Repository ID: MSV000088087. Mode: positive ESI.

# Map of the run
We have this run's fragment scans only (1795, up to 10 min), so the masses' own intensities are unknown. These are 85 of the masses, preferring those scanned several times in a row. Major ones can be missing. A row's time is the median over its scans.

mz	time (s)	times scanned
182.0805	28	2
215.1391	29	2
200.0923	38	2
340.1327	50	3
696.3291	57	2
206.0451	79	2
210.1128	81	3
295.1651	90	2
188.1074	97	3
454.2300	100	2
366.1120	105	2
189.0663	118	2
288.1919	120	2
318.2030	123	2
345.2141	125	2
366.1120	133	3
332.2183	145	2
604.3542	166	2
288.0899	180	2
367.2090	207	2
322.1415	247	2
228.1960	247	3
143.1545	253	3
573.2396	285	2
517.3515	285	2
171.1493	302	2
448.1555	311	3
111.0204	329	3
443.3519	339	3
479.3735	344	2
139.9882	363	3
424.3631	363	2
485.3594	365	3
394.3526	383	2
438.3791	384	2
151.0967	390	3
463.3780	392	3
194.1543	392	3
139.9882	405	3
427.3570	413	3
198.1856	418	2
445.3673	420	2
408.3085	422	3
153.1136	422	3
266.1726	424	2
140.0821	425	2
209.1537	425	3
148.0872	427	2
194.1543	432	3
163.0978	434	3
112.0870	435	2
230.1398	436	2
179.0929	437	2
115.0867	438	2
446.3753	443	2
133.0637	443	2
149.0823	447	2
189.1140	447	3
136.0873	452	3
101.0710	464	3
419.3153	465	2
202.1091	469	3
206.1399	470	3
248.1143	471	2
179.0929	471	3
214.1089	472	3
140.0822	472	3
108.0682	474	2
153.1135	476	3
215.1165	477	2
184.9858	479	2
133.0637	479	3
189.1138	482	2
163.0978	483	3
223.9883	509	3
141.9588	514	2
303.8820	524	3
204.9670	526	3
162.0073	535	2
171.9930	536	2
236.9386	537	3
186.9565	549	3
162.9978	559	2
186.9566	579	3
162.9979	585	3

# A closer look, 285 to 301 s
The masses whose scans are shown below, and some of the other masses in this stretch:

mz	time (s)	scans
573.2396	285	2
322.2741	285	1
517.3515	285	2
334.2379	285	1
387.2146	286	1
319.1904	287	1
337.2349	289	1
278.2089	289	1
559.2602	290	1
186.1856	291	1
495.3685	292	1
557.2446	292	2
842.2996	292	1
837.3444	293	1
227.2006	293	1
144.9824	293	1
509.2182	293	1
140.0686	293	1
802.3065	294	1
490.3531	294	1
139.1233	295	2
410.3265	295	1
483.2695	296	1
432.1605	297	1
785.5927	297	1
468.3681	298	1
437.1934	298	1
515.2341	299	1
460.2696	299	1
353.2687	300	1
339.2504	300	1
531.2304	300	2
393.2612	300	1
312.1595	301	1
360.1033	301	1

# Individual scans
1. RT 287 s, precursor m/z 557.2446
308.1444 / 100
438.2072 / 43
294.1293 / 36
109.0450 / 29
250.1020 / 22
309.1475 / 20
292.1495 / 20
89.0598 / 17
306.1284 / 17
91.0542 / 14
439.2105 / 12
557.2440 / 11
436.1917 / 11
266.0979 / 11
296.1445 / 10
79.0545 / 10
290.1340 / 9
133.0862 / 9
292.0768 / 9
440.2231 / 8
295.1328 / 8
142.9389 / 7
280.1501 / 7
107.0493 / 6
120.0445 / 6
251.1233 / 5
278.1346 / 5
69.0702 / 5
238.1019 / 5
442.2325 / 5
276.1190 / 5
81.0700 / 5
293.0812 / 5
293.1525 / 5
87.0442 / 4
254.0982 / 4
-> Ion C33H34FN2O5+, likely [M+H]+ of C33H33FN2O5; structure open.
Ranked candidates for C33H33FN2O5 [M+H]+: CC(C)C1(C(=O)Nc2ccccc2)C(=O)N(CCC2CC(O)CC(=O)O2)C(c2ccc(F)cc2)=C1c1ccccc1 (0.16); CC(C)c1c(OC(=O)Nc2ccccc2)c(-c2ccccc2)c(-c2ccc(F)cc2)n1CCC1CC(O)CC(=O)O1 (0.05); CC(C)c1c(C(=O)Nc2ccccc2)c(-c2ccccc2O)c(-c2ccc(F)cc2)n1CCC1CC(O)CC(=O)O1 (in silico) (0.03); other (0.76)
Peak assignments: 69.0702 C5H9+; 81.0700 C6H9+; 87.0442 C4H7O2+; 91.0542 C7H7+; 107.0493 C7H7O+; 109.0450 C7H6F+; 120.0445 C7H6NO+; 250.1020 C17H13FN+; 251.1233 C18H16F+; 254.0982 C16H13FNO+; 266.0979 C17H13FNO+; 276.1190 C19H15FN+; 278.1346 C19H17FN+; 280.1501 C19H19FN+; 290.1340 C20H17FN+; 292.1495 C20H19FN+; 293.0812 C18H13O4+; 294.1293 C19H17FNO+; 557.2440 precursor

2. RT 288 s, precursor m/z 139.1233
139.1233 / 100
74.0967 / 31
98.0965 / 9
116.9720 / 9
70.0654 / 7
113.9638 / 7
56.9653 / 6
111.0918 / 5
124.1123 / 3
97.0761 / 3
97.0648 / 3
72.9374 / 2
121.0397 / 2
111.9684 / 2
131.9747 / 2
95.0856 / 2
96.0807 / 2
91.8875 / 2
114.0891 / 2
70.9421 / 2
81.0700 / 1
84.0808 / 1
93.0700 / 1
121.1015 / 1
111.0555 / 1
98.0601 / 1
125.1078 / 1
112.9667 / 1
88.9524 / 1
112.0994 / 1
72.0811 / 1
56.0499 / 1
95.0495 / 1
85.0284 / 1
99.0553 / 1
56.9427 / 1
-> Tentative composition C8H15N2+. This scan alone may not settle the call.
Peak assignments: 70.0654 C4H8N+ (loss of C4H7N); 74.0967 C4H12N+ (loss of C4H3N); 81.0700 C6H9+ (loss of C2H6N2); 84.0808 C5H10N+ (loss of C3H5N); 93.0700 C7H9+ (loss of CH6N2); 95.0856 C7H11+ (loss of CH4N2); 96.0807 C6H10N+ (loss of C2H5N); 97.0761 C5H9N2+ (loss of C3H6); 98.0965 C6H12N+ (loss of C2H3N); 111.0918 C6H11N2+ (loss of C2H4); 139.1233 precursor

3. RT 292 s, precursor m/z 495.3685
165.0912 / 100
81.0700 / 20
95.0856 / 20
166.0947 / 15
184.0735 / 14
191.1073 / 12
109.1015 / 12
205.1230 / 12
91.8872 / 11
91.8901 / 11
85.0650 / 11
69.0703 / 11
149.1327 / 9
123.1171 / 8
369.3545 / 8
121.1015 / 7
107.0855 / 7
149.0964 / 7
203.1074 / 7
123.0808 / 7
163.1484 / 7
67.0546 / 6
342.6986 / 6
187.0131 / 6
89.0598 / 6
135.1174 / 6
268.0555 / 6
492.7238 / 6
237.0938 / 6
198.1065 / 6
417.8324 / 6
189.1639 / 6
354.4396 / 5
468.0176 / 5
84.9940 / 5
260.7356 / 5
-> Ion C29H51O6+, likely [M+H]+ of C29H50O6; structure open.
Peak assignments: 67.0546 C5H7+; 69.0703 C5H9+; 81.0700 C6H9+; 85.0650 C5H9O+; 95.0856 C7H11+; 107.0855 C8H11+; 109.1015 C8H13+; 121.1015 C9H13+; 123.0808 C8H11O+; 123.1171 C9H15+; 135.1174 C10H15+; 149.0964 C10H13O+; 149.1327 C11H17+; 163.1484 C12H19+; 165.0912 C10H13O2+; 189.1639 C14H21+; 191.1073 C12H15O2+; 203.1074 C13H15O2+; 205.1230 C13H17O2+

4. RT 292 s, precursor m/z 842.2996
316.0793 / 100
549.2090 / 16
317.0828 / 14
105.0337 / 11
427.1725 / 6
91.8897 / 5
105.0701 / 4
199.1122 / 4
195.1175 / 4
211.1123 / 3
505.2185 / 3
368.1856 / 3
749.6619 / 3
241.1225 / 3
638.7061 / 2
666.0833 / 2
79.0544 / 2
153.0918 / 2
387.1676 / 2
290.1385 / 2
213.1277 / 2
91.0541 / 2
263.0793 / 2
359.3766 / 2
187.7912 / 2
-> Tentatively CC(=O)OC12COC1CC(O)C1(C)C(=O)C(O)C3=C(C)C(OC(=O)C(O)C(c4ccccc4)N4C(=O)OC(C)(C)C4=O)CC(O)(C(OC(=O)c4ccccc4)C21)C3(C)C (C43H49NO15, [M+Na]+). Likely class: Prenol lipids.
Ranked candidates for C43H49NO15 [M+Na]+: CC(=O)OC12COC1CC(O)C1(C)C(=O)C(O)C3=C(C)C(OC(=O)C(O)C(c4ccccc4)N4C(=O)OC(C)(C)C4=O)CC(O)(C(OC(=O)c4ccccc4)C21)C3(C)C (0.67); other (0.33)
Peak assignments: 105.0337 C7H5O+; 316.0793 C14H15NNaO6+; 427.1725 C22H28NaO7+; 549.2090 C29H34NaO9+

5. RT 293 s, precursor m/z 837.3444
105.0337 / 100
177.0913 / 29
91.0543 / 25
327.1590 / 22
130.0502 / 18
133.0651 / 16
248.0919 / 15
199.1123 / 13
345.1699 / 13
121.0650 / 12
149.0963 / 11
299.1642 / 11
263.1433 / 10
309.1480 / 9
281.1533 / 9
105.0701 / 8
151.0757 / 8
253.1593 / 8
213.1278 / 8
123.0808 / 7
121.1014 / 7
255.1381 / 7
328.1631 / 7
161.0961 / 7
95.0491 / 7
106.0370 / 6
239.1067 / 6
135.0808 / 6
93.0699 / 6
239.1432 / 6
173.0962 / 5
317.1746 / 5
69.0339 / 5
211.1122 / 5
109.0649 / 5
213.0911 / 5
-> Comes out with scan 4, and the two masses fit one molecule, C43H49NO15, as [M+Na]+ there and [M+NH4]+ here. That would make the ion C43H53N2O15+.
Ranked candidates for C43H49NO15 [M+NH4]+: CC(=O)OC12COC1CC(O)C1(C)C(=O)C(O)C3=C(C)C(OC(=O)C(O)C(c4ccccc4)N4C(=O)OC(C)(C)C4=O)CC(O)(C(OC(=O)c4ccccc4)C21)C3(C)C (0.48); CC(=O)OC1C(=O)C2(C)C(O)CC3OCC3(OC(C)=O)C2C(OC(=O)c2ccccc2)C2(O)CC(OC(=O)C(O)C(NC(=O)C(C)=O)c3ccccc3)C(C)=C1C2(C)C (0.05); other (0.47)
Peak assignments: 69.0339 C4H5O+; 91.0543 C7H7+; 93.0699 C7H9+; 95.0491 C6H7O+; 105.0337 C7H5O+; 105.0701 C8H9+; 109.0649 C7H9O+; 121.0650 C8H9O+; 121.1014 C9H13+; 123.0808 C8H11O+; 130.0502 C5H8NO3+; 133.0651 C9H9O+; 135.0808 C9H11O+; 149.0963 C10H13O+; 151.0757 C9H11O2+; 161.0961 C11H13O+; 173.0962 C12H13O+; 177.0913 C11H13O2+; 199.1123 C14H15O+; 211.1122 C15H15O+; 213.0911 C14H13O2+; 213.1278 C15H17O+; 239.1067 C16H15O2+; 239.1432 C17H19O+; 248.0919 C13H14NO4+; 253.1593 C18H21O+; 255.1381 C17H19O2+; 263.1433 C19H19O+; 281.1533 C19H21O2+; 299.1642 C19H23O3+; 309.1480 C20H21O3+; 317.1746 C19H25O4+; 327.1590 C20H23O4+; 345.1699 C20H25O5+

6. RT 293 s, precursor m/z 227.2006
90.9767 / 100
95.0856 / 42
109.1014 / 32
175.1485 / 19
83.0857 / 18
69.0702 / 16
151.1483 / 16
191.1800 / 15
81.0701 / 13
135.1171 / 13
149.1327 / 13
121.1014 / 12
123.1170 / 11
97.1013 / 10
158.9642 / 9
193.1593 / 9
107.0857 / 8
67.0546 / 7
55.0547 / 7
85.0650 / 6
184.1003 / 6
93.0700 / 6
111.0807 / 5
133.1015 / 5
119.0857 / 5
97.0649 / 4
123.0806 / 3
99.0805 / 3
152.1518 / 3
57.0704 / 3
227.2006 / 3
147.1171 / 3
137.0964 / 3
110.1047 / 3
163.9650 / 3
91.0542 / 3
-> Ion C14H27O2+, likely [M+H]+ of C14H26O2; structure open.
Peak assignments: 55.0547 C4H7+; 67.0546 C5H7+; 69.0702 C5H9+; 81.0701 C6H9+; 83.0857 C6H11+; 85.0650 C5H9O+; 93.0700 C7H9+; 95.0856 C7H11+; 97.1013 C7H13+; 107.0857 C8H11+; 109.1014 C8H13+; 111.0807 C7H11O+; 119.0857 C9H11+; 121.1014 C9H13+; 123.1170 C9H15+; 149.1327 C11H17+; 151.1483 C11H19+ (loss of C3H8O2); 175.1485 C13H19+; 191.1800 C14H23+ (loss of 2 H2O); 193.1593 C13H21O+; 227.2006 precursor

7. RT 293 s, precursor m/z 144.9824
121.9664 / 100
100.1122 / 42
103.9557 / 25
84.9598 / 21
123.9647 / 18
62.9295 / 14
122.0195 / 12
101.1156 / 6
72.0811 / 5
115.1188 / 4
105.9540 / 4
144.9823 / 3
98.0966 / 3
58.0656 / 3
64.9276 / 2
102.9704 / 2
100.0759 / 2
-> Likely inorganic or metal-containing ion.

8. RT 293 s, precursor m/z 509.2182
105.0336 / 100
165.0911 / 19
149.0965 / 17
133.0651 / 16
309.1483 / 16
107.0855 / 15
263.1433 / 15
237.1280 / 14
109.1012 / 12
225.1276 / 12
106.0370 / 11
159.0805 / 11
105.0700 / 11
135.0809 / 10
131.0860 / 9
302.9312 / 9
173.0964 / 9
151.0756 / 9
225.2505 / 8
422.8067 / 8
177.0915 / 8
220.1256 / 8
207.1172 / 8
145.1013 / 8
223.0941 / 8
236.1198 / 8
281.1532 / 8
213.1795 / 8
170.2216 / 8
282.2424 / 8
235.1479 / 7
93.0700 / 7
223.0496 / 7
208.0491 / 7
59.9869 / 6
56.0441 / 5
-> Ranked ion formulas (unconfirmed): C30H29N4O4+, score 0.18; C29H33O8+, score 0.09. Low-mass fragments fit 151.0756 C9H11O2+, 149.0965 C10H13O+, 145.1013 C11H13+, 135.0809 C9H11O+, 131.0860 C10H11+, 109.1012 C8H13+, 107.0855 C8H11+, 105.0700 C8H9+, 93.0700 C7H9+.

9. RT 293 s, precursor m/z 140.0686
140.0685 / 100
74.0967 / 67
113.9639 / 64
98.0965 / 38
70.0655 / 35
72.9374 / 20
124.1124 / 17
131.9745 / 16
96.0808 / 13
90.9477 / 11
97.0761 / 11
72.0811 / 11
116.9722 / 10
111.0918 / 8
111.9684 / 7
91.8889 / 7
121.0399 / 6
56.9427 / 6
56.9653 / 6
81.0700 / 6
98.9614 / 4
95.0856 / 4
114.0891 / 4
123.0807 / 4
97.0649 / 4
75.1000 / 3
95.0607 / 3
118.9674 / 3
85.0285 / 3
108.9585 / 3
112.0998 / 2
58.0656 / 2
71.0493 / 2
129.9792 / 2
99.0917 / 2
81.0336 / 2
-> Low-mass fragments fit 72.0811 C4H10N+, 70.0655 C4H8N+. Possible markers: 70.0655 (proline immonium).

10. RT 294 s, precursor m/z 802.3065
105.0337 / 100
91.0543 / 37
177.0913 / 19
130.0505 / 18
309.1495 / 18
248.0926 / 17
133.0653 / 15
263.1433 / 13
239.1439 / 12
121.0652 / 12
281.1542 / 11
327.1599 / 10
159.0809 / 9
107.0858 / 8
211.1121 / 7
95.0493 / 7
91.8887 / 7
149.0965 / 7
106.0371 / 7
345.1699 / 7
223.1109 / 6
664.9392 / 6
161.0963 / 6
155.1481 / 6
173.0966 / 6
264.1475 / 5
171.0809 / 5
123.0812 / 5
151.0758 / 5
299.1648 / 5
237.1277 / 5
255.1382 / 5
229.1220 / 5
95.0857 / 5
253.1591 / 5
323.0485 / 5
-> Tentative composition C43H48NO14+. Likely class: Prenol lipids.
Ranked candidates for C43H49NO15 [M+H-H2O]+: CC(=O)OC12COC1CC(O)C1(C)C(=O)C(O)C3=C(C)C(OC(=O)C(O)C(c4ccccc4)N4C(=O)OC(C)(C)C4=O)CC(O)(C(OC(=O)c4ccccc4)C21)C3(C)C (0.27); other (0.73)
Peak assignments: 91.0543 C7H7+; 95.0493 C6H7O+; 95.0857 C7H11+; 105.0337 C7H5O+; 107.0858 C8H11+; 121.0652 C8H9O+; 123.0812 C8H11O+; 130.0505 C5H8NO3+; 133.0653 C9H9O+; 149.0965 C10H13O+; 151.0758 C9H11O2+; 159.0809 C11H11O+; 161.0963 C11H13O+; 171.0809 C12H11O+; 173.0966 C12H13O+; 177.0913 C11H13O2+; 211.1121 C15H15O+; 229.1220 C15H17O2+; 237.1277 C17H17O+; 239.1439 C17H19O+; 248.0926 C13H14NO4+; 253.1591 C18H21O+; 255.1382 C17H19O2+; 263.1433 C19H19O+; 281.1542 C19H21O2+; 299.1648 C19H23O3+; 309.1495 C20H21O3+; 327.1599 C20H23O4+; 345.1699 C20H25O5+

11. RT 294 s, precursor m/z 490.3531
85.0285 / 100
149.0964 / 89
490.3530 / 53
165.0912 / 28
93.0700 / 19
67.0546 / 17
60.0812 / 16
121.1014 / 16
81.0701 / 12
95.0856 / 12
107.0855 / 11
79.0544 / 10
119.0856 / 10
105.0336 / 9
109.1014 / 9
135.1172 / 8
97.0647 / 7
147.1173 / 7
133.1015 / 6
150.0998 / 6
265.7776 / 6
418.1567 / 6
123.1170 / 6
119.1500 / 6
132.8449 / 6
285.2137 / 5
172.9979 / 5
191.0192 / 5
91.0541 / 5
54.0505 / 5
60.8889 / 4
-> A weak lead: CAR 22:5;O, C29H47NO5, [M+H]+.
Peak assignments: 60.0812 C3H10N+; 67.0546 C5H7+; 79.0544 C6H7+; 81.0701 C6H9+; 85.0285 C4H5O2+; 91.0541 C7H7+; 93.0700 C7H9+; 95.0856 C7H11+; 97.0647 C6H9O+; 105.0336 C7H5O+; 107.0855 C8H11+; 109.1014 C8H13+; 119.0856 C9H11+; 121.1014 C9H13+; 123.1170 C9H15+; 133.1015 C10H13+; 135.1172 C10H15+; 147.1173 C11H15+; 149.0964 C10H13O+; 165.0912 C10H13O2+; 490.3530 precursor

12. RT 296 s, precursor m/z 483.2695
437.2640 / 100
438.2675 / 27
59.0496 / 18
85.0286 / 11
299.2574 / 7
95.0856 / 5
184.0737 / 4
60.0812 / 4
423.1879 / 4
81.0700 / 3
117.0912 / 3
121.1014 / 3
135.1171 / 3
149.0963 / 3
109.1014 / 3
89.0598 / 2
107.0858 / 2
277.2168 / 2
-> Neutral losses: CH2O2 to 437.2640. Low-mass fragments fit 85.0286 C4H5O2+, 59.0496 C3H7O+.

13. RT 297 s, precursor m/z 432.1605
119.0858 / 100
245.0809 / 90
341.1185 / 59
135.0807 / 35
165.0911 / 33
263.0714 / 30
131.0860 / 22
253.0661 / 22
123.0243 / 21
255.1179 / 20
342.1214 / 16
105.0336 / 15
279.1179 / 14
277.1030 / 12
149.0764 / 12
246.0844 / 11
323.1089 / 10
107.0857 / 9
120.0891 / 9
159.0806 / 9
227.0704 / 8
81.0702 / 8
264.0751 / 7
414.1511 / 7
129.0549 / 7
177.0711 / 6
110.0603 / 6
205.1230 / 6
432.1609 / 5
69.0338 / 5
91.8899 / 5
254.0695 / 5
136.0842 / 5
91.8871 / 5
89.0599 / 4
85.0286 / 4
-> Tentative composition C26H23FNO4+. This scan alone may not settle the call.
Peak assignments: 69.0338 C4H5O+; 81.0702 C6H9+; 85.0286 C4H5O2+; 105.0336 C7H5O+; 107.0857 C8H11+; 110.0603 C6H8NO+; 119.0858 C9H11+; 123.0243 C7H4FO+; 129.0549 C6H9O3+; 135.0807 C9H11O+; 149.0764 C10H10F+; 159.0806 C11H11O+; 165.0911 C10H13O2+; 177.0711 C11H10FO+; 227.0704 C14H11O3+; 245.0809 C14H13O4+; 277.1030 C19H14FO+; 323.1089 C20H16FO3+; 414.1511 C26H21FNO3+ (loss of H2O); 432.1609 precursor

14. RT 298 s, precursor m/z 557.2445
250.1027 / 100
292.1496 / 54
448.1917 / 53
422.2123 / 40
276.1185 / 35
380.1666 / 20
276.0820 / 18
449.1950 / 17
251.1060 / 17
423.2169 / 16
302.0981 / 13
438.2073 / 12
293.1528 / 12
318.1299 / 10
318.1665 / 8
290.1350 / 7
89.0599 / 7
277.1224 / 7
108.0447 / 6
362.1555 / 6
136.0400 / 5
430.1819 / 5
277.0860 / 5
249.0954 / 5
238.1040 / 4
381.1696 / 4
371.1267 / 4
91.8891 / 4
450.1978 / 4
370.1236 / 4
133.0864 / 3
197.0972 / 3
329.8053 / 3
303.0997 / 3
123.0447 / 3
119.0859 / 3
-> [M+H]+ of C33H33FN2O5; a weak lead is O-Hydroxyatorvastatin lactone, CC(C)c1c(C(=O)Nc2ccccc2O)c(-c2ccccc2)c(-c2ccc(F)cc2)n1CCC1CC(O)CC(=O)O1 or something close to it.
Ranked candidates for C33H33FN2O5 [M+H]+: O-Hydroxyatorvastatin lactone, CC(C)c1c(C(=O)Nc2ccccc2O)c(-c2ccccc2)c(-c2ccc(F)cc2)n1CCC1CC(O)CC(=O)O1 (0.18); P-Hydroxyatorvastatin lactone, CC(C)c1c(C(=O)Nc2ccc(O)cc2)c(-c2ccccc2)c(-c2ccc(F)cc2)n1CCC1CC(O)CC(=O)O1 (0.09); other (0.73)
Peak assignments: 108.0447 C6H6NO+; 238.1040 C16H13FN+; 250.1027 C17H13FN+; 276.1185 C19H15FN+; 290.1350 C20H17FN+; 292.1496 C20H19FN+; 302.0981 C20H13FNO+; 318.1299 C21H17FNO+; 318.1665 C22H21FN+; 380.1666 C23H23FNO3+

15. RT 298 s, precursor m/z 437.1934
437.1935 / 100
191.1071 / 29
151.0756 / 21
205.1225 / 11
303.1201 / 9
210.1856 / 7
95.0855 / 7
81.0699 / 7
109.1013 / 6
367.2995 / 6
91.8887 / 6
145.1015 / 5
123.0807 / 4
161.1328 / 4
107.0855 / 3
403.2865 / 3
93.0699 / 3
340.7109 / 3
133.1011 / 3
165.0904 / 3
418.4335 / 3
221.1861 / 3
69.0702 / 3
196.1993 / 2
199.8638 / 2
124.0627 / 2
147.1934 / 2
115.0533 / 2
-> Tentatively Eplerenone, COC(=O)C1CC2=CC(=O)CCC2(C)C23OC2CC2(C)C(CCC24CCC(=O)O4)C13 (C24H30O6, [M+Na]+).
Ranked candidates for C24H30O6 [M+Na]+: Eplerenone, COC(=O)C1CC2=CC(=O)CCC2(C)C23OC2CC2(C)C(CCC24CCC(=O)O4)C13 (0.56); other (0.44)
Peak assignments: 69.0702 C5H9+; 81.0699 C6H9+; 93.0699 C7H9+; 95.0855 C7H11+; 107.0855 C8H11+; 109.1013 C8H13+; 123.0807 C8H11O+; 133.1011 C10H13+; 145.1015 C11H13+; 151.0756 C9H11O2+; 161.1328 C12H17+; 165.0904 C10H13O2+; 191.1071 C12H15O2+; 205.1225 C13H17O2+; 303.1201 C15H20NaO5+; 437.1935 precursor

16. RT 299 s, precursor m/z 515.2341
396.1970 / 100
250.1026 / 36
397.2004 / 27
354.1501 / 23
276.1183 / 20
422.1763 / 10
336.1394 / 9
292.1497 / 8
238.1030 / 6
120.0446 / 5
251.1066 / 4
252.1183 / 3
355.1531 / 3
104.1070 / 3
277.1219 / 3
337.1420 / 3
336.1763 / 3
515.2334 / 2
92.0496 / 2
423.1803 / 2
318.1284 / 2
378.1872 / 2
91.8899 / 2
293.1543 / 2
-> Likely CC(C)c1c(C(=O)Nc2ccccc2)c(-c2ccccc2)c(-c2ccc(F)cc2)n1CCC(O)CC(=O)O (C31H31FN2O4, [M+H]+). Likely class: Pyrroles.
Ranked candidates for C31H31FN2O4 [M+H]+: CC(C)c1c(C(=O)Nc2ccccc2)c(-c2ccccc2)c(-c2ccc(F)cc2)n1CCC(O)CC(=O)O (0.71); other (0.29)
Peak assignments: 120.0446 C7H6NO+; 238.1030 C16H13FN+; 250.1026 C17H13FN+; 276.1183 C19H15FN+; 292.1497 C20H19FN+; 515.2334 precursor

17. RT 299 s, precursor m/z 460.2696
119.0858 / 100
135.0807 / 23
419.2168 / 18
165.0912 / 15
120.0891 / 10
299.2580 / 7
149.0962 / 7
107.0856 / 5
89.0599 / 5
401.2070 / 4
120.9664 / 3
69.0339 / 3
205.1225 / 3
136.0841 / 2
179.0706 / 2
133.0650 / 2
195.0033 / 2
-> Tentative composition C26H38NO6+. This scan alone may not settle the call.
Peak assignments: 107.0856 C8H11+; 119.0858 C9H11+; 135.0807 C9H11O+; 149.0962 C10H13O+; 165.0912 C10H13O2+

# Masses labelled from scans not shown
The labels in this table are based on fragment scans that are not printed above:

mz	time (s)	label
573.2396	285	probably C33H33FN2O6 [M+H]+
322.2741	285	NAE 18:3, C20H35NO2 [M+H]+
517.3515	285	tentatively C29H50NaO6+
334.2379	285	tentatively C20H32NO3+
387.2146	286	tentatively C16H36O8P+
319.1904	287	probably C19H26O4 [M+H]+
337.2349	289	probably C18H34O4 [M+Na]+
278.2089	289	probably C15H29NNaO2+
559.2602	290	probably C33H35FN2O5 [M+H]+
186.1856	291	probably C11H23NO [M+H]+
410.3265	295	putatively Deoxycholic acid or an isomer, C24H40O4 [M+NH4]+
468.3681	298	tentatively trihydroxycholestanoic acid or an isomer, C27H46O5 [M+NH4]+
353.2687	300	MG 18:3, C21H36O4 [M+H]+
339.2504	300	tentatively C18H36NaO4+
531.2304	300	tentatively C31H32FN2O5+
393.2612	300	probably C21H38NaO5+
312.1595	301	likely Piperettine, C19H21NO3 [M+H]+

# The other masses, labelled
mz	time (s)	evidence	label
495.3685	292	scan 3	probably C29H50O6 [M+H]+
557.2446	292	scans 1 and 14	tentatively O-Hydroxyatorvastatin lactone or an isomer, C33H33FN2O5 [M+H]+
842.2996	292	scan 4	tentatively CC(=O)OC12COC1CC(O)C1(C)C(=O)C(O)C3=C(C)C(OC(=O)C(O)C(c4ccccc4)N4C(=O)OC(C)(C)C4=O)CC(O)(C(OC(=O)c4ccccc4)C21)C3(C)C, C43H49NO15 [M+Na]+
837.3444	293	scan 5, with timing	probably [M+NH4]+ of the molecule that gives 842.2996 (C43H49NO15)
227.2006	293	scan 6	probably C14H26O2 [M+H]+
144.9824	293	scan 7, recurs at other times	probably an inorganic or metal-containing ion (perhaps background, or a peak's tail)
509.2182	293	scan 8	unlabelled
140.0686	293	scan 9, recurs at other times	unlabelled (perhaps background, or a peak's tail)
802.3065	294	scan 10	tentatively C43H48NO14+
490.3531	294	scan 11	tentatively CAR 22:5;O, C29H47NO5 [M+H]+
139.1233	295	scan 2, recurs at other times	tentatively C8H15N2+ (perhaps background, or a peak's tail)
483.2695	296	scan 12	unlabelled
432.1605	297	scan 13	tentatively C26H23FNO4+
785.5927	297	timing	probably [2M+H]+ of the molecule that gives 410.3265 (putatively Deoxycholic acid or an isomer)
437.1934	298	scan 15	tentatively Eplerenone, C24H30O6 [M+Na]+
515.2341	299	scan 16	likely CC(C)c1c(C(=O)Nc2ccccc2)c(-c2ccccc2)c(-c2ccc(F)cc2)n1CCC(O)CC(=O)O, C31H31FN2O4 [M+H]+
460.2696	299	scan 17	tentatively C26H38NO6+
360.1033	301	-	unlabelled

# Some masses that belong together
- At 292 s, 2 masses probably come from one molecule, tentatively CC(=O)OC12COC1CC(O)C1(C)C(=O)C(O)C3=C(C)C(OC(=O)C(O)C(c4ccccc4)N4C(=O)OC(C)(C)C4=O)CC(O)(C(OC(=O)c4ccccc4)C21)C3(C)C (C43H49NO15): 842.2996 [M+Na]+ and 837.3444 [M+NH4]+.
- At 295 s, 2 masses probably come from one molecule, putatively Deoxycholic acid or an isomer (C24H40O4): 410.3265 [M+NH4]+ and 785.5927 [2M+H]+.